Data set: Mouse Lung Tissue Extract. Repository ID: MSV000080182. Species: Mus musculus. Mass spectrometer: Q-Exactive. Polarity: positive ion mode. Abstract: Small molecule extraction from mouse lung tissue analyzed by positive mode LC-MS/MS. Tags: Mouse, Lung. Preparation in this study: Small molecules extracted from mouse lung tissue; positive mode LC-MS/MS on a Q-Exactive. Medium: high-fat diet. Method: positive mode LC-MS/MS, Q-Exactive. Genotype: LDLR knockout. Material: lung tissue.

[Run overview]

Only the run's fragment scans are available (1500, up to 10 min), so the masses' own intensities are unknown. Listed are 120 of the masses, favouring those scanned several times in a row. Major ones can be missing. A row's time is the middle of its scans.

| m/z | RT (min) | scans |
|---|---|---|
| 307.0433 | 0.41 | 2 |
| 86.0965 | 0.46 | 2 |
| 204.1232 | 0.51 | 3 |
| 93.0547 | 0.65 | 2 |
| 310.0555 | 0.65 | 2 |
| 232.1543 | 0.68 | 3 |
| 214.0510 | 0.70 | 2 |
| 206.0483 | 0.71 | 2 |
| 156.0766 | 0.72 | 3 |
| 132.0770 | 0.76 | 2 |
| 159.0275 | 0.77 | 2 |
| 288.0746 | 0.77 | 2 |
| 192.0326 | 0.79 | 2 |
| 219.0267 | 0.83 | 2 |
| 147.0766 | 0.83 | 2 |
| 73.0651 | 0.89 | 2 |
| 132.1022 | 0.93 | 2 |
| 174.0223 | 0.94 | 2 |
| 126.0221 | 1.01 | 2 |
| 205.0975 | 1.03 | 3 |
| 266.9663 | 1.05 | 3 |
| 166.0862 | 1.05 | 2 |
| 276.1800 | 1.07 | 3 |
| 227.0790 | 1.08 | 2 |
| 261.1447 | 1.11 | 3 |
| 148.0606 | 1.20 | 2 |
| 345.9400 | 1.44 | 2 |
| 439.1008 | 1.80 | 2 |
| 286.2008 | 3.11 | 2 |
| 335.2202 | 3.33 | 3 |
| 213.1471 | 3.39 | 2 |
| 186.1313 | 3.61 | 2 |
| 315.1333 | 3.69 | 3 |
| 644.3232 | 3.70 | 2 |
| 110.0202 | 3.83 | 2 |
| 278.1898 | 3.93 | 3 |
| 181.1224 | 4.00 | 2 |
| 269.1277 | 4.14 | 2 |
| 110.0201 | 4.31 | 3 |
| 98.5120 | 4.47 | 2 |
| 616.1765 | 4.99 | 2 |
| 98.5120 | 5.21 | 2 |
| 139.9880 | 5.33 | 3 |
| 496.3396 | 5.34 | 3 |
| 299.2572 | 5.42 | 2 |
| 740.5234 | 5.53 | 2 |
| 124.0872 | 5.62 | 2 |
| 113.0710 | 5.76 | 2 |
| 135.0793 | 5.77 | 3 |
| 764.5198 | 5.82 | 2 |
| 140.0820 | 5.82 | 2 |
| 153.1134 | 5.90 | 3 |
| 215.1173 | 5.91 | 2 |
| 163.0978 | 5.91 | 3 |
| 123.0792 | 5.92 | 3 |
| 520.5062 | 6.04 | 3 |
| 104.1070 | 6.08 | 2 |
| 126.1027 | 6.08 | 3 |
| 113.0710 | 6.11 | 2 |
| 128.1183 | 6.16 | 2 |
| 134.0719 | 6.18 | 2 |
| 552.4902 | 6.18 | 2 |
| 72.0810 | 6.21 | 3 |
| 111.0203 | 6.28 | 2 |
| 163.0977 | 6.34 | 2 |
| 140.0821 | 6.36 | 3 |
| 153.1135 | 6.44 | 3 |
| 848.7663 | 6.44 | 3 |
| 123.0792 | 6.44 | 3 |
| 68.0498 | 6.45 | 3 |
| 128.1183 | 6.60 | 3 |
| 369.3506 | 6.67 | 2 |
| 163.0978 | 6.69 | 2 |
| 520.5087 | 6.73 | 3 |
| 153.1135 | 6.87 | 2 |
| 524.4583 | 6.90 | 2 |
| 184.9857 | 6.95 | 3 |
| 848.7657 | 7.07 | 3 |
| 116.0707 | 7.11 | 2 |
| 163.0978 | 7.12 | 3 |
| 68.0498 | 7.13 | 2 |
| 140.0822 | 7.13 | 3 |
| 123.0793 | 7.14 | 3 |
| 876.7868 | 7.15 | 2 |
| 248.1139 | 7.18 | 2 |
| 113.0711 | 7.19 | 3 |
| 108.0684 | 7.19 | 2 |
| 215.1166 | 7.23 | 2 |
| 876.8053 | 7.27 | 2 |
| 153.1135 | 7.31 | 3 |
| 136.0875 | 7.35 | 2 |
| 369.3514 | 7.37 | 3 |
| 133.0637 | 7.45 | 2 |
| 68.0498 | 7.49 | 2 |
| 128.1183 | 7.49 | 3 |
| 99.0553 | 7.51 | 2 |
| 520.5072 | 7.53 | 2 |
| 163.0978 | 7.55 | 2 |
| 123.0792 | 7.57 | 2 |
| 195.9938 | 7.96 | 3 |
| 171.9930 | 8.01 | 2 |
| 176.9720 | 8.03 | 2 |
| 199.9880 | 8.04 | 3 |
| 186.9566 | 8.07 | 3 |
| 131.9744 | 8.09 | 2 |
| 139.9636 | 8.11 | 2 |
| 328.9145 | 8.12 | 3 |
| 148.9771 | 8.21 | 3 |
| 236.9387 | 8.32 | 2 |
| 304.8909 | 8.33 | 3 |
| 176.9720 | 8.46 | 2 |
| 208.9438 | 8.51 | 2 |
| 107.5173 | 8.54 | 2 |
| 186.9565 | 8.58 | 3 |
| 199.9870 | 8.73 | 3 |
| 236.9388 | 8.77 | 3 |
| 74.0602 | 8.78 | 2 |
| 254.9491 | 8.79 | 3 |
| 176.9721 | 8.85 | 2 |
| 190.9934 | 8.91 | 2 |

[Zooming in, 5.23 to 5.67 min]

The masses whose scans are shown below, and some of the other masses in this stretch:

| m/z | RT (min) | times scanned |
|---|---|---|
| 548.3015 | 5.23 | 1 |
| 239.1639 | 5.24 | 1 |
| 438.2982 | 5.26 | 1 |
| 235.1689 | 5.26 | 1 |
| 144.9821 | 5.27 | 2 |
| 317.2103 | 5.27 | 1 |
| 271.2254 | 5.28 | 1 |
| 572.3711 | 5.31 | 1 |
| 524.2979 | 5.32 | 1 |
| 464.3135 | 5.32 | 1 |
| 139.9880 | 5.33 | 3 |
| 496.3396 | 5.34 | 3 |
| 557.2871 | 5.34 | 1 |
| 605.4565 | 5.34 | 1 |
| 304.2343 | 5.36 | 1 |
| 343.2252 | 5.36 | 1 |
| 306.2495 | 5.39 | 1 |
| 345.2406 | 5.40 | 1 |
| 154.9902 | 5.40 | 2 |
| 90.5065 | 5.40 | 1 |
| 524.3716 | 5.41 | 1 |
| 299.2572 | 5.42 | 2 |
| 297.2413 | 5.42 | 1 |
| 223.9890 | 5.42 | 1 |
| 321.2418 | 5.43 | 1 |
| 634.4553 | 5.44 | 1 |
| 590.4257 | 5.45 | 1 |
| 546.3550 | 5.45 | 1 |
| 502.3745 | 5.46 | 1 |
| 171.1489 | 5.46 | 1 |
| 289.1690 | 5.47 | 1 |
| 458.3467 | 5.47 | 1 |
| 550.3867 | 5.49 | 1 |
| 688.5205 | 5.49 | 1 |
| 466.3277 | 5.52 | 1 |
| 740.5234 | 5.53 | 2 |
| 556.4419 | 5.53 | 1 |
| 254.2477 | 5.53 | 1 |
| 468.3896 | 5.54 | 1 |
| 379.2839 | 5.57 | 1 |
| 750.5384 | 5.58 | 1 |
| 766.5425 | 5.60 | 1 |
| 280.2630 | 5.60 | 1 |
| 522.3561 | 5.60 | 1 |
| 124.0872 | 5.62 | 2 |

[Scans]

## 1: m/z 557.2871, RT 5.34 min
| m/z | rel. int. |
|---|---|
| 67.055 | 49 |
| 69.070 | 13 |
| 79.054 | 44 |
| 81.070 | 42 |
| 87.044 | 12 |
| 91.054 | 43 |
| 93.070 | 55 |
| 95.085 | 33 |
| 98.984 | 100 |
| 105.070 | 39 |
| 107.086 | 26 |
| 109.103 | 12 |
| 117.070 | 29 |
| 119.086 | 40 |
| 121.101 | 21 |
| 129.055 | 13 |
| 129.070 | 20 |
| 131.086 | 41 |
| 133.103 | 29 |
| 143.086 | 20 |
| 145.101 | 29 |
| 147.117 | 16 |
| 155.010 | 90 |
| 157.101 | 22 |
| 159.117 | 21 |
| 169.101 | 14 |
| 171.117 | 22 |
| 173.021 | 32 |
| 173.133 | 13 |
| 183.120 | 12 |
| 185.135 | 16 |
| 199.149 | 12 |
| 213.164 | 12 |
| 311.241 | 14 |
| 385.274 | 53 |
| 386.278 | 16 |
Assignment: Tentatively the lipid LPG 22:6 (C28H45O9P, [M+H]+). Confidence 0.63.
Annotated peaks:
  67.055: C5H7+
  69.070: C5H9+
  79.054: C6H7+
  81.070: C6H9+
  87.044: C4H7O2+
  91.054: C7H7+
  93.070: C7H9+
  95.085: C7H11+
  98.984: H4O4P+
  105.070: C8H9+
  107.086: C8H11+
  117.070: C9H9+
  119.086: C9H11+
  121.101: C9H13+
  129.055: C6H9O3+
  129.070: C10H9+
  131.086: C10H11+
  143.086: C11H11+
  145.101: C11H13+
  147.117: C11H15+
  155.010: C3H8O5P+
  157.101: C12H13+
  159.117: C12H15+
  169.101: C13H13+
  171.117: C13H15+
  173.021: C3H10O6P+
  173.133: C13H17+
  199.149: C15H19+
  213.164: C16H21+

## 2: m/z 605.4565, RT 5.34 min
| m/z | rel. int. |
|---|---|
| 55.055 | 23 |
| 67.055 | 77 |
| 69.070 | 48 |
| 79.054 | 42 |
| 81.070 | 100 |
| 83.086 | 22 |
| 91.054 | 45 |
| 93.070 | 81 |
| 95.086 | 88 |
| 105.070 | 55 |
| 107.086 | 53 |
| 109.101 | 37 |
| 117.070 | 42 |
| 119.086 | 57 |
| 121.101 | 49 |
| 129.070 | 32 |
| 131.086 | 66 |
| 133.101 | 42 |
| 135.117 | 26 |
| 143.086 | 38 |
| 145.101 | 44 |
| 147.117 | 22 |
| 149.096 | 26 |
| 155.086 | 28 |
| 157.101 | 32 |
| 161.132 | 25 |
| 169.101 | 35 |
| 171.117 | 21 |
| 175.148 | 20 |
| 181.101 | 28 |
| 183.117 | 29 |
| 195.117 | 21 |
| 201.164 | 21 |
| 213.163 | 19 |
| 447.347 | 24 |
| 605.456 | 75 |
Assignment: Tentative composition C40H61O4+.
Annotated peaks:
  55.055: C4H7+
  67.055: C5H7+
  69.070: C5H9+
  79.054: C6H7+
  81.070: C6H9+
  83.086: C6H11+
  91.054: C7H7+
  93.070: C7H9+
  95.086: C7H11+
  105.070: C8H9+
  107.086: C8H11+
  109.101: C8H13+
  117.070: C9H9+
  119.086: C9H11+
  121.101: C9H13+
  129.070: C10H9+
  131.086: C10H11+
  133.101: C10H13+
  135.117: C10H15+
  143.086: C11H11+
  145.101: C11H13+
  147.117: C11H15+
  149.096: C10H13O+
  155.086: C12H11+
  157.101: C12H13+
  161.132: C12H17+
  169.101: C13H13+
  171.117: C13H15+
  175.148: C13H19+
  181.101: C14H13+
  183.117: C14H15+
  195.117: C15H15+
  201.164: C15H21+
  213.163: C16H21+
  447.347: C28H47O4+
  605.456: precursor

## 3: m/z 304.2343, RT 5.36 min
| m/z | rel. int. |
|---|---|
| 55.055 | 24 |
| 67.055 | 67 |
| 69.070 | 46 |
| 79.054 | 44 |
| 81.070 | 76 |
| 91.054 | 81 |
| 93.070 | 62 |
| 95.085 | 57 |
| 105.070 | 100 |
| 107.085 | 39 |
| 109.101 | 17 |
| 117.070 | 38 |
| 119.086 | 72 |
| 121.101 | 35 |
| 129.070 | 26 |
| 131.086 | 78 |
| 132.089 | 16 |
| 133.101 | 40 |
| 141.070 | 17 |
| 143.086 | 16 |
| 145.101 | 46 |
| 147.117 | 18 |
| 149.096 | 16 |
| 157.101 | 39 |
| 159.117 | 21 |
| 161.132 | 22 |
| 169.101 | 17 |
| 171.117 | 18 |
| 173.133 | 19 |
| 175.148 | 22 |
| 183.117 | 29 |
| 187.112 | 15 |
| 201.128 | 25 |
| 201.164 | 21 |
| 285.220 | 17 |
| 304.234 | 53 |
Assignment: Small ions: 121.101 C9H13+, 109.101 C8H13+, 107.085 C8H11+, 95.085 C7H11+, 93.070 C7H9+, 91.054 C7H7+, 81.070 C6H9+, 79.054 C6H7+, 69.070 C5H9+, 67.055 C5H7+, 55.055 C4H7+. Possible markers: 91.054 (benzyl or tropylium).

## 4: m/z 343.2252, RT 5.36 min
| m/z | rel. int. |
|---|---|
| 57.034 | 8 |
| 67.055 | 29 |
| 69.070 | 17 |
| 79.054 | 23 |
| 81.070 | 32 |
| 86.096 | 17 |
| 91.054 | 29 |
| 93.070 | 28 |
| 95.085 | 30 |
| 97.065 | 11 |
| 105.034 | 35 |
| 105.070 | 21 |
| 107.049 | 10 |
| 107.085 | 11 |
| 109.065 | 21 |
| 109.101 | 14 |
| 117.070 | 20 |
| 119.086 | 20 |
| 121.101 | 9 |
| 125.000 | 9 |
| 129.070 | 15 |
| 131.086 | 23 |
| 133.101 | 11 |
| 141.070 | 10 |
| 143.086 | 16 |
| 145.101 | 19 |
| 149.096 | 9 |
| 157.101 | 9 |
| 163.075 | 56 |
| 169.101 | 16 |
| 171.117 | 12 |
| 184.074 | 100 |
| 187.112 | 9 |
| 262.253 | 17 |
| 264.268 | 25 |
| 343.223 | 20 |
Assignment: Small ions: 171.117 C13H15+, 169.101 C13H13+, 157.101 C12H13+, 145.101 C11H13+, 143.086 C11H11+, 141.070 C11H9+, 133.101 C10H13+, 131.086 C10H11+, 129.070 C10H9+, 121.101 C9H13+, 119.086 C9H11+, 117.070 C9H9+, 109.101 C8H13+, 107.085 C8H11+, 105.070 C8H9+, 95.085 C7H11+, 93.070 C7H9+, 91.054 C7H7+, 86.096 C5H12N+, 81.070 C6H9+, 79.054 C6H7+, 69.070 C5H9+, 67.055 C5H7+, 57.034 C3H5O+. Possible markers: 91.054 (benzyl or tropylium).

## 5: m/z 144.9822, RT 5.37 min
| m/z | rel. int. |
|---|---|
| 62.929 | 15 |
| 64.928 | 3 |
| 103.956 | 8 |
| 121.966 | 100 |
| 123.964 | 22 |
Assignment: Likely inorganic or metal-containing ion. Confidence 0.80.

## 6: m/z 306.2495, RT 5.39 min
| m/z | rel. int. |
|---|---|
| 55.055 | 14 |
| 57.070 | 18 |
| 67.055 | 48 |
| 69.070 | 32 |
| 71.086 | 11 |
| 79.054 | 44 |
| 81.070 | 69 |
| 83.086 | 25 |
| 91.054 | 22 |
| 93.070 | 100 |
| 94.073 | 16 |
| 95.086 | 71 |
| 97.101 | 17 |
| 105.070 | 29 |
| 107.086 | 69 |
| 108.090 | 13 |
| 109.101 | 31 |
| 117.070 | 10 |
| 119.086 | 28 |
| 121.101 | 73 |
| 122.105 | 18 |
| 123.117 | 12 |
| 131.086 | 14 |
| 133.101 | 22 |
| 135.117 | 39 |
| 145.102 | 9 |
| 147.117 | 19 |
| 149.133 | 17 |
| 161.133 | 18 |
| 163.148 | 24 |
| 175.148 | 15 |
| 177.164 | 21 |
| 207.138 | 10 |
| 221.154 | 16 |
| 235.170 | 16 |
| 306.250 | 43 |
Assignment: Small ions: 123.117 C9H15+, 109.101 C8H13+, 105.070 C8H9+, 97.101 C7H13+, 95.086 C7H11+, 93.070 C7H9+, 91.054 C7H7+, 83.086 C6H11+, 81.070 C6H9+, 79.054 C6H7+, 71.086 C5H11+, 69.070 C5H9+, 67.055 C5H7+, 57.070 C4H9+, 55.055 C4H7+. Possible markers: 91.054 (benzyl or tropylium).

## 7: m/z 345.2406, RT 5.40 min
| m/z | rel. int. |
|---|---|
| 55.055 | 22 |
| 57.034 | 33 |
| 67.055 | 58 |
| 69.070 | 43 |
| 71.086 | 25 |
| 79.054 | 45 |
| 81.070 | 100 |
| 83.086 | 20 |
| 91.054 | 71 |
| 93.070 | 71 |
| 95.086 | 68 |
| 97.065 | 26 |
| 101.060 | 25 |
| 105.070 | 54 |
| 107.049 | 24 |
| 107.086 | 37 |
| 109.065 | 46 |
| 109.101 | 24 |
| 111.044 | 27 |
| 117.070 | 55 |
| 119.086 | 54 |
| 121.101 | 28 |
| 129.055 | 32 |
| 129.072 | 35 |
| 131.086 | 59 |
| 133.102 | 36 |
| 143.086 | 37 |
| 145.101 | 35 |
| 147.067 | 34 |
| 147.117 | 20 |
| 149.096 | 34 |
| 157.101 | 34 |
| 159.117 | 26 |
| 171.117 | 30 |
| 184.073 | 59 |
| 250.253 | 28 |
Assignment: Small ions: 171.117 C13H15+, 159.117 C12H15+, 157.101 C12H13+, 147.117 C11H15+, 145.101 C11H13+, 143.086 C11H11+, 133.102 C10H13+, 131.086 C10H11+, 121.101 C9H13+, 119.086 C9H11+, 117.070 C9H9+, 109.101 C8H13+, 107.086 C8H11+, 105.070 C8H9+, 95.086 C7H11+, 93.070 C7H9+, 91.054 C7H7+, 83.086 C6H11+, 81.070 C6H9+, 79.054 C6H7+, 71.086 C5H11+, 69.070 C5H9+, 67.055 C5H7+, 57.034 C3H5O+, 55.055 C4H7+. Possible markers: 91.054 (benzyl or tropylium).

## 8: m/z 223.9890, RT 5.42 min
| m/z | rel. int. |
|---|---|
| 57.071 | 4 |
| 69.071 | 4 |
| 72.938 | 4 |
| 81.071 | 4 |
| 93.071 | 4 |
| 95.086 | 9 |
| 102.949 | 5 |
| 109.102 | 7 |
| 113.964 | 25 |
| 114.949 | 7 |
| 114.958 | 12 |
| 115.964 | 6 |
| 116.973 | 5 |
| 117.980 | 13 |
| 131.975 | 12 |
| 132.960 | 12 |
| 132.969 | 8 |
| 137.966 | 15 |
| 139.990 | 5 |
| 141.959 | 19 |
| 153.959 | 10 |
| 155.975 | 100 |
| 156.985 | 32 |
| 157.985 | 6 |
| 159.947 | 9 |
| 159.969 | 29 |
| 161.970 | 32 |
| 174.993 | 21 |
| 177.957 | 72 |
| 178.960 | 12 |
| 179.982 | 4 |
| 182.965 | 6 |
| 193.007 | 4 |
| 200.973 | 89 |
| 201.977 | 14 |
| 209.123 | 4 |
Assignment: Likely inorganic or metal-containing ion. Confidence 0.80.

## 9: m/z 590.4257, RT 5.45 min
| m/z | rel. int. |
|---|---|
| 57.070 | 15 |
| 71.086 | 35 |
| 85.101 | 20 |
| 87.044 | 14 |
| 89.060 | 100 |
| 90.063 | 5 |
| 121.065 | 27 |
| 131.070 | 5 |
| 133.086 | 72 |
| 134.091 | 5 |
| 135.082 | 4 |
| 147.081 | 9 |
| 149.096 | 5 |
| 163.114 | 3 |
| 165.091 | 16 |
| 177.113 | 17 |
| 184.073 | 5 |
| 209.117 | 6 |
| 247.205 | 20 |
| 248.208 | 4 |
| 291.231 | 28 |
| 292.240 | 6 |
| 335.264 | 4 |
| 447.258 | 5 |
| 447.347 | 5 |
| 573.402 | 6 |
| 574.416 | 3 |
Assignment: [M+NH4]+ of C31H56O9; a weak lead is CCCCCCCCCc1ccc(OCCOCCOCCOCCOCCOCCOCCOCCO)cc1 or something close to it. Confidence 0.53. Class: Phenol ethers.
Annotated peaks:
  57.070: C4H9+
  71.086: C5H11+
  85.101: C6H13+
  87.044: C4H7O2+
  121.065: C8H9O+
  131.070: C6H11O3+
  147.081: C10H11O+
  149.096: C10H13O+
  165.091: C10H13O2+
  209.117: C12H17O3+
  247.205: C17H27O+
  291.231: C19H31O2+
  447.258: C22H39O9+
  447.347: C28H47O4+
  573.402: C31H57O9+ (loss of NH3)
Possible structures for C31H56O9 [M+NH4]+ (probability):
  CCCCCCCCCc1ccc(OCCOCCOCCOCCOCCOCCOCCOCCO)cc1 (0.42)
  CCCCCCC(C)(C)c1ccc(OCCOCCOCCOCCOCCOCCOCCOCCO)cc1 (0.07)
  CCC(C)CCC(CC)c1ccc(OCCOCCOCCOCCOCCOCCOCCOCCO)cc1 (0.03)
  something else (0.48)

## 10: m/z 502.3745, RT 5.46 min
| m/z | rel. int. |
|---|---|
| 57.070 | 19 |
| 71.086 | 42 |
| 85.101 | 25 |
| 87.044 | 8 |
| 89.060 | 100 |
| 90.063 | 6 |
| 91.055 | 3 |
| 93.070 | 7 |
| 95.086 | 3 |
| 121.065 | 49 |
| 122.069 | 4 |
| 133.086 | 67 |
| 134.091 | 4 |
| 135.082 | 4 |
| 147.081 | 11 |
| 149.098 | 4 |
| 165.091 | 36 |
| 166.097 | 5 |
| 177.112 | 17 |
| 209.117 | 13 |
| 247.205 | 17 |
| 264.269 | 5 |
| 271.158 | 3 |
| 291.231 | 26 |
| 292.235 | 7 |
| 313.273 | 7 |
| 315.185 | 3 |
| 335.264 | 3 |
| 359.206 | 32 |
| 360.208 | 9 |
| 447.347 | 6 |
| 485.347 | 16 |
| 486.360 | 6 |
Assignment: Ion C27H52NO7+, likely [M+NH4]+ of C27H48O7; structure open. Confidence 0.97. Class: Benzene and substituted derivatives.
Annotated peaks:
  57.070: C4H9+
  71.086: C5H11+
  85.101: C6H13+
  87.044: C4H7O2+
  93.070: C7H9+
  121.065: C8H9O+
  147.081: C10H11O+
  165.091: C10H13O2+
  209.117: C12H17O3+
  247.205: C17H27O+
  264.269: C18H34N+
  313.273: C19H37O3+
  359.206: C18H31O7+
  485.347: C27H49O7+ (loss of NH3)
Possible structures for C27H48O7 [M+NH4]+ (probability):
  CCCCCCC(C)(C)c1ccc(OCCOCCOCCOCCOCCOCCO)cc1 (0.21)
  CCCCCCCCCc1ccc(OCCOCCOCCOCCOCCOCCO)cc1 (0.14)
  something else (0.65)

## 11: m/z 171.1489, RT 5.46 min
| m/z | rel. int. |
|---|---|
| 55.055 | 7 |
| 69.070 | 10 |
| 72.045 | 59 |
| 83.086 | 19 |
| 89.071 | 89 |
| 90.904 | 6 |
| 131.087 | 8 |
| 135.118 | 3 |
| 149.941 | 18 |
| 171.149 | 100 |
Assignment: Ion C9H19N2O+, likely [M+H]+ of C9H18N2O; structure open. Confidence 0.87.
Annotated peaks:
  55.055: C4H7+
  69.070: C5H9+
  72.045: C3H6NO+ (loss of C6H13N)
  83.086: C6H11+ (loss of C3H8N2O)
  89.071: C3H9N2O+ (loss of C6H10)
  171.149: precursor
Possible structures for C9H18N2O [M+H]+ (probability):
  3-Cyclohexyl-1,1-dimethylurea, CN(C)C(=O)NC1CCCCC1 (0.14)
  something else (0.86)

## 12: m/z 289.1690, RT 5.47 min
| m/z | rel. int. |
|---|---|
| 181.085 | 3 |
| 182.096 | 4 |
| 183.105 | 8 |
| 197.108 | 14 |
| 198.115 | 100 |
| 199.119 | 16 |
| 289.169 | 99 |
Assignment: [M+H]+ of C20H20N2; best candidate, uncertain: DTPD, Cc1ccccc1Nc1ccc(Nc2ccccc2C)cc1. Confidence 0.68.
Annotated peaks:
  197.108: C13H13N2+ (loss of C7H8)
  198.115: C13H14N2+•
  289.169: precursor
Possible structures for C20H20N2 [M+H]+ (probability):
  DTPD, Cc1ccccc1Nc1ccc(Nc2ccccc2C)cc1 (0.68)
  1-N,4-N-bis(4-methylphenyl)benzene-1,4-diamine, Cc1ccc(Nc2ccc(Nc3ccc(C)cc3)cc2)cc1 (0.08)
  1-N,4-N-bis(3-methylphenyl)benzene-1,4-diamine, Cc1cccc(Nc2ccc(Nc3cccc(C)c3)cc2)c1 (0.03)
  something else (0.21)

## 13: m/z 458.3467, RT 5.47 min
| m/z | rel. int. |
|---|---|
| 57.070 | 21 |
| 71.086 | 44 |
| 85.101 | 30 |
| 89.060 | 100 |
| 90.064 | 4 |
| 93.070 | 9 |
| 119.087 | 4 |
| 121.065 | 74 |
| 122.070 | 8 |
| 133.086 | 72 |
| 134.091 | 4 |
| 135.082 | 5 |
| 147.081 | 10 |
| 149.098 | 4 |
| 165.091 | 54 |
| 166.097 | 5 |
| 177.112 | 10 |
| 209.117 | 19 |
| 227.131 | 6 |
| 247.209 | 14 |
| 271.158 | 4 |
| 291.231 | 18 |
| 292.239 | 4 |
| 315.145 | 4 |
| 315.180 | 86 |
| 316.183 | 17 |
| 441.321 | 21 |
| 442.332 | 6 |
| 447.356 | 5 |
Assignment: Ion C25H48NO6+, likely [M+NH4]+ of C25H44O6; structure open. Confidence 0.98. Class: Benzene and substituted derivatives.
Annotated peaks:
  57.070: C4H9+
  71.086: C5H11+
  85.101: C6H13+
  93.070: C7H9+
  121.065: C8H9O+
  147.081: C10H11O+
  165.091: C10H13O2+
  209.117: C12H17O3+
  315.180: C16H27O6+
  441.321: C25H45O6+ (loss of NH3)
Possible structures for C25H44O6 [M+NH4]+ (probability):
  CCCCCCC(C)(C)c1ccc(OCCOCCOCCOCCOCCO)cc1 (0.28)
  CCCCCCCCCc1ccc(OCCOCCOCCOCCOCCO)cc1 (0.14)
  something else (0.58)

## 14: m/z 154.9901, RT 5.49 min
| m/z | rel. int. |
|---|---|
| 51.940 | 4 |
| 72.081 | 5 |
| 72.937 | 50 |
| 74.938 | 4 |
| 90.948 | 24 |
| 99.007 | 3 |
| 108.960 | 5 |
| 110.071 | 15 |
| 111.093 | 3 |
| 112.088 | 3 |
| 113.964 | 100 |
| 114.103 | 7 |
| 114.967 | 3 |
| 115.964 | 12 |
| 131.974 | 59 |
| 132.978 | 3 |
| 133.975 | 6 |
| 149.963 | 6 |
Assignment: Likely inorganic or metal-containing ion. Confidence 0.80.

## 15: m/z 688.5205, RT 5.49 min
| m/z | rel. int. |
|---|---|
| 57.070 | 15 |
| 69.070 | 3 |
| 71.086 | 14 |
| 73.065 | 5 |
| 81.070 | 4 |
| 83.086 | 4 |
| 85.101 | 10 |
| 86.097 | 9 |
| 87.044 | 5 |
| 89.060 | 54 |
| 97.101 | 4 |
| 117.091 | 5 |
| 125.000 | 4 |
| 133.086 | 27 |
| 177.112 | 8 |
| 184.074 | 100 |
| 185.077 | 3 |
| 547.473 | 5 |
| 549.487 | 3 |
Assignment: Small ions: 89.060 C4H9O2+, 87.044 C4H7O2+, 86.097 C5H12N+, 85.101 C6H13+, 71.086 C5H11+, 57.070 C4H9+. Possible markers: 89.060 (polyethylene glycol unit).

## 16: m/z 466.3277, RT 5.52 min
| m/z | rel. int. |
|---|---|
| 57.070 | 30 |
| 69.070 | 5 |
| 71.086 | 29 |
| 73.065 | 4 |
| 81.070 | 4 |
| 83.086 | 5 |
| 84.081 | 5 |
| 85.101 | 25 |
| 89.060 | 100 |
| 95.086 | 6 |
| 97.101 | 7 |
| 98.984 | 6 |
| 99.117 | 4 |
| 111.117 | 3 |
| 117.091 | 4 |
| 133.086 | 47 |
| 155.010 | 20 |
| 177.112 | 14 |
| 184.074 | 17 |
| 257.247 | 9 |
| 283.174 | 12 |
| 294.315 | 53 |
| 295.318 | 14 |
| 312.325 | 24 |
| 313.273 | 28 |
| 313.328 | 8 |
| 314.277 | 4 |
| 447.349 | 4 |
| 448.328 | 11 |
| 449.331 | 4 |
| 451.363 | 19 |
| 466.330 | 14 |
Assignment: Ion C23H49NO6P+, likely [M+H]+ of C23H48NO6P; structure open. Confidence 0.90. Class: Glycerophospholipids. A better scan would help confirm this.
Annotated peaks:
  57.070: C4H9+
  69.070: C5H9+
  71.086: C5H11+
  81.070: C6H9+
  83.086: C6H11+
  84.081: C5H10N+
  85.101: C6H13+
  95.086: C7H11+
  97.101: C7H13+
  98.984: H4O4P+
  155.010: C3H8O5P+
  184.074: C5H15NO4P+
  257.247: C16H33O2+
  294.315: C20H40N+
  312.325: C20H42NO+
  313.273: C19H37O3+
  466.330: precursor

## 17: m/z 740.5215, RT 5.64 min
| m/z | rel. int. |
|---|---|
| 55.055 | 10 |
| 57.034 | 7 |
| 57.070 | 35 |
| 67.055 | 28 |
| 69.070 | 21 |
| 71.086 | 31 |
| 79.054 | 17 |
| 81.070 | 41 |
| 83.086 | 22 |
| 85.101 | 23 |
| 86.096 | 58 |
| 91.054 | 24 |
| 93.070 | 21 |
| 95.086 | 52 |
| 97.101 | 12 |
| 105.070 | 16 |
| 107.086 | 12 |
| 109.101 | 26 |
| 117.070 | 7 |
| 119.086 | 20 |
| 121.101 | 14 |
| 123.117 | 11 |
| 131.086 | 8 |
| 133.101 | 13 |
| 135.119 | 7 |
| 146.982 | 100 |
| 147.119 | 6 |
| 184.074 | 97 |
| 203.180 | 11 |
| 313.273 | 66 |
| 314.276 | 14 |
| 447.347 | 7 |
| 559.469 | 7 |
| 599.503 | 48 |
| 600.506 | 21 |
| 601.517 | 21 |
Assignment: Composition C41H75NO8P+; not identified further. Confidence 0.99.
Annotated peaks:
  55.055: C4H7+
  57.034: C3H5O+
  57.070: C4H9+
  67.055: C5H7+
  69.070: C5H9+
  71.086: C5H11+
  79.054: C6H7+
  81.070: C6H9+
  83.086: C6H11+
  85.101: C6H13+
  86.096: C5H12N+
  91.054: C7H7+
  93.070: C7H9+
  95.086: C7H11+
  97.101: C7H13+
  105.070: C8H9+
  107.086: C8H11+
  109.101: C8H13+
  117.070: C9H9+
  119.086: C9H11+
  121.101: C9H13+
  123.117: C9H15+
  131.086: C10H11+
  133.101: C10H13+
  184.074: C5H15NO4P+
  203.180: C15H23+
  313.273: C19H37O3+
  447.347: C28H47O4+
  559.469: C36H63O4+
  599.503: C39H67O4+
  601.517: C39H69O4+

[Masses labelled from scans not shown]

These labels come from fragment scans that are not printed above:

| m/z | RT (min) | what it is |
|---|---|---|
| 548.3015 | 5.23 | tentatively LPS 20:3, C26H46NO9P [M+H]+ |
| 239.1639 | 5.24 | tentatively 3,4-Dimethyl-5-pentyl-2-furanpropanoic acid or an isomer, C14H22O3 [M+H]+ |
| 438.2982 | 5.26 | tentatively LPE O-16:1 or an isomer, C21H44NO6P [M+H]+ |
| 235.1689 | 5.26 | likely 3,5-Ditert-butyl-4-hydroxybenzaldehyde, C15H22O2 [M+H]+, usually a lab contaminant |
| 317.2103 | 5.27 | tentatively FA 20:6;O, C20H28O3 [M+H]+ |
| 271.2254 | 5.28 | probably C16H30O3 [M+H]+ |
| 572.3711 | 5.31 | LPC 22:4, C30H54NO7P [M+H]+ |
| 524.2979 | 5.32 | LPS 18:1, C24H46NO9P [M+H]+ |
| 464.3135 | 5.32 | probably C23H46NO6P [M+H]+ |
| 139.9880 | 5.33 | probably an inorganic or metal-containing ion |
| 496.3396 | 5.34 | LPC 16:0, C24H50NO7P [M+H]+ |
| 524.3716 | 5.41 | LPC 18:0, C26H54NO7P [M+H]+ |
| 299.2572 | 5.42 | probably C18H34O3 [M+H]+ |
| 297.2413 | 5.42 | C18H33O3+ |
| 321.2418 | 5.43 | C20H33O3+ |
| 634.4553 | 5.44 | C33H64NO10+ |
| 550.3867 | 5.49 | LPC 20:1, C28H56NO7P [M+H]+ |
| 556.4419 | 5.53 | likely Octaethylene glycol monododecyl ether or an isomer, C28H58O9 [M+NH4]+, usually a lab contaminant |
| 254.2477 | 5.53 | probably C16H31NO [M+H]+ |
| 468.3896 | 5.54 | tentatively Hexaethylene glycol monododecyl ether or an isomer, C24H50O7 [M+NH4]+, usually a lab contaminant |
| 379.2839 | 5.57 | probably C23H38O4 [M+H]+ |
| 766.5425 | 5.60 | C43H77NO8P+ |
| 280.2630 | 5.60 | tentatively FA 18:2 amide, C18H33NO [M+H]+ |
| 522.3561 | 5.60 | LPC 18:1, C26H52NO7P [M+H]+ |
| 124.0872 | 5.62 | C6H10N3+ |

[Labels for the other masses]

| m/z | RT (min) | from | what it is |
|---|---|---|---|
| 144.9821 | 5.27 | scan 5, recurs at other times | probably an inorganic or metal-containing ion (perhaps background, or a peak's tail) |
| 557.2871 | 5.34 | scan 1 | tentatively LPG 22:6, C28H45O9P [M+H]+ |
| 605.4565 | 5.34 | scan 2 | tentatively C40H61O4+ |
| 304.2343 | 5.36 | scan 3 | not assigned |
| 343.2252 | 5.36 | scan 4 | not assigned |
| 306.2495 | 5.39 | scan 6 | not assigned |
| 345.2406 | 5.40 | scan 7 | not assigned |
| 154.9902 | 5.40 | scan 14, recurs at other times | probably an inorganic or metal-containing ion (perhaps background, or a peak's tail) |
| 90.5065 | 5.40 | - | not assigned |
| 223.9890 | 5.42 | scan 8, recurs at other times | probably an inorganic or metal-containing ion (perhaps background, or a peak's tail) |
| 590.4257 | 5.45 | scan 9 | tentatively CCCCCCCCCc1ccc(OCCOCCOCCOCCOCCOCCOCCOCCO)cc1 or an isomer, C31H56O9 [M+NH4]+, usually a lab contaminant |
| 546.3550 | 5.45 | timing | probably [M+Na]+ of the molecule that gives 524.3716 (LPC 18:0) |
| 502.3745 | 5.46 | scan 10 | probably C27H48O7 [M+NH4]+ |
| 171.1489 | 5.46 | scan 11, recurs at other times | probably C9H18N2O [M+H]+ (perhaps background, or a peak's tail) |
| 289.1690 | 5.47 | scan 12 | tentatively DTPD, C20H20N2 [M+H]+, usually a lab contaminant |
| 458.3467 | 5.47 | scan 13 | probably C25H44O6 [M+NH4]+ |
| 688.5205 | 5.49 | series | likely an ethoxylated polymer, in a series 44.026 Da apart in neutral mass |
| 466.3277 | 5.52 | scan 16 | probably C23H48NO6P [M+H]+ |
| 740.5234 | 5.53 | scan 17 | C41H75NO8P+ |
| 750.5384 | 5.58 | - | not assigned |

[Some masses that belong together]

- At 5.41 min, 2 masses probably come from one molecule, LPC 18:0 (C26H54NO7P): 524.3716 [M+H]+ and 546.3550 [M+Na]+.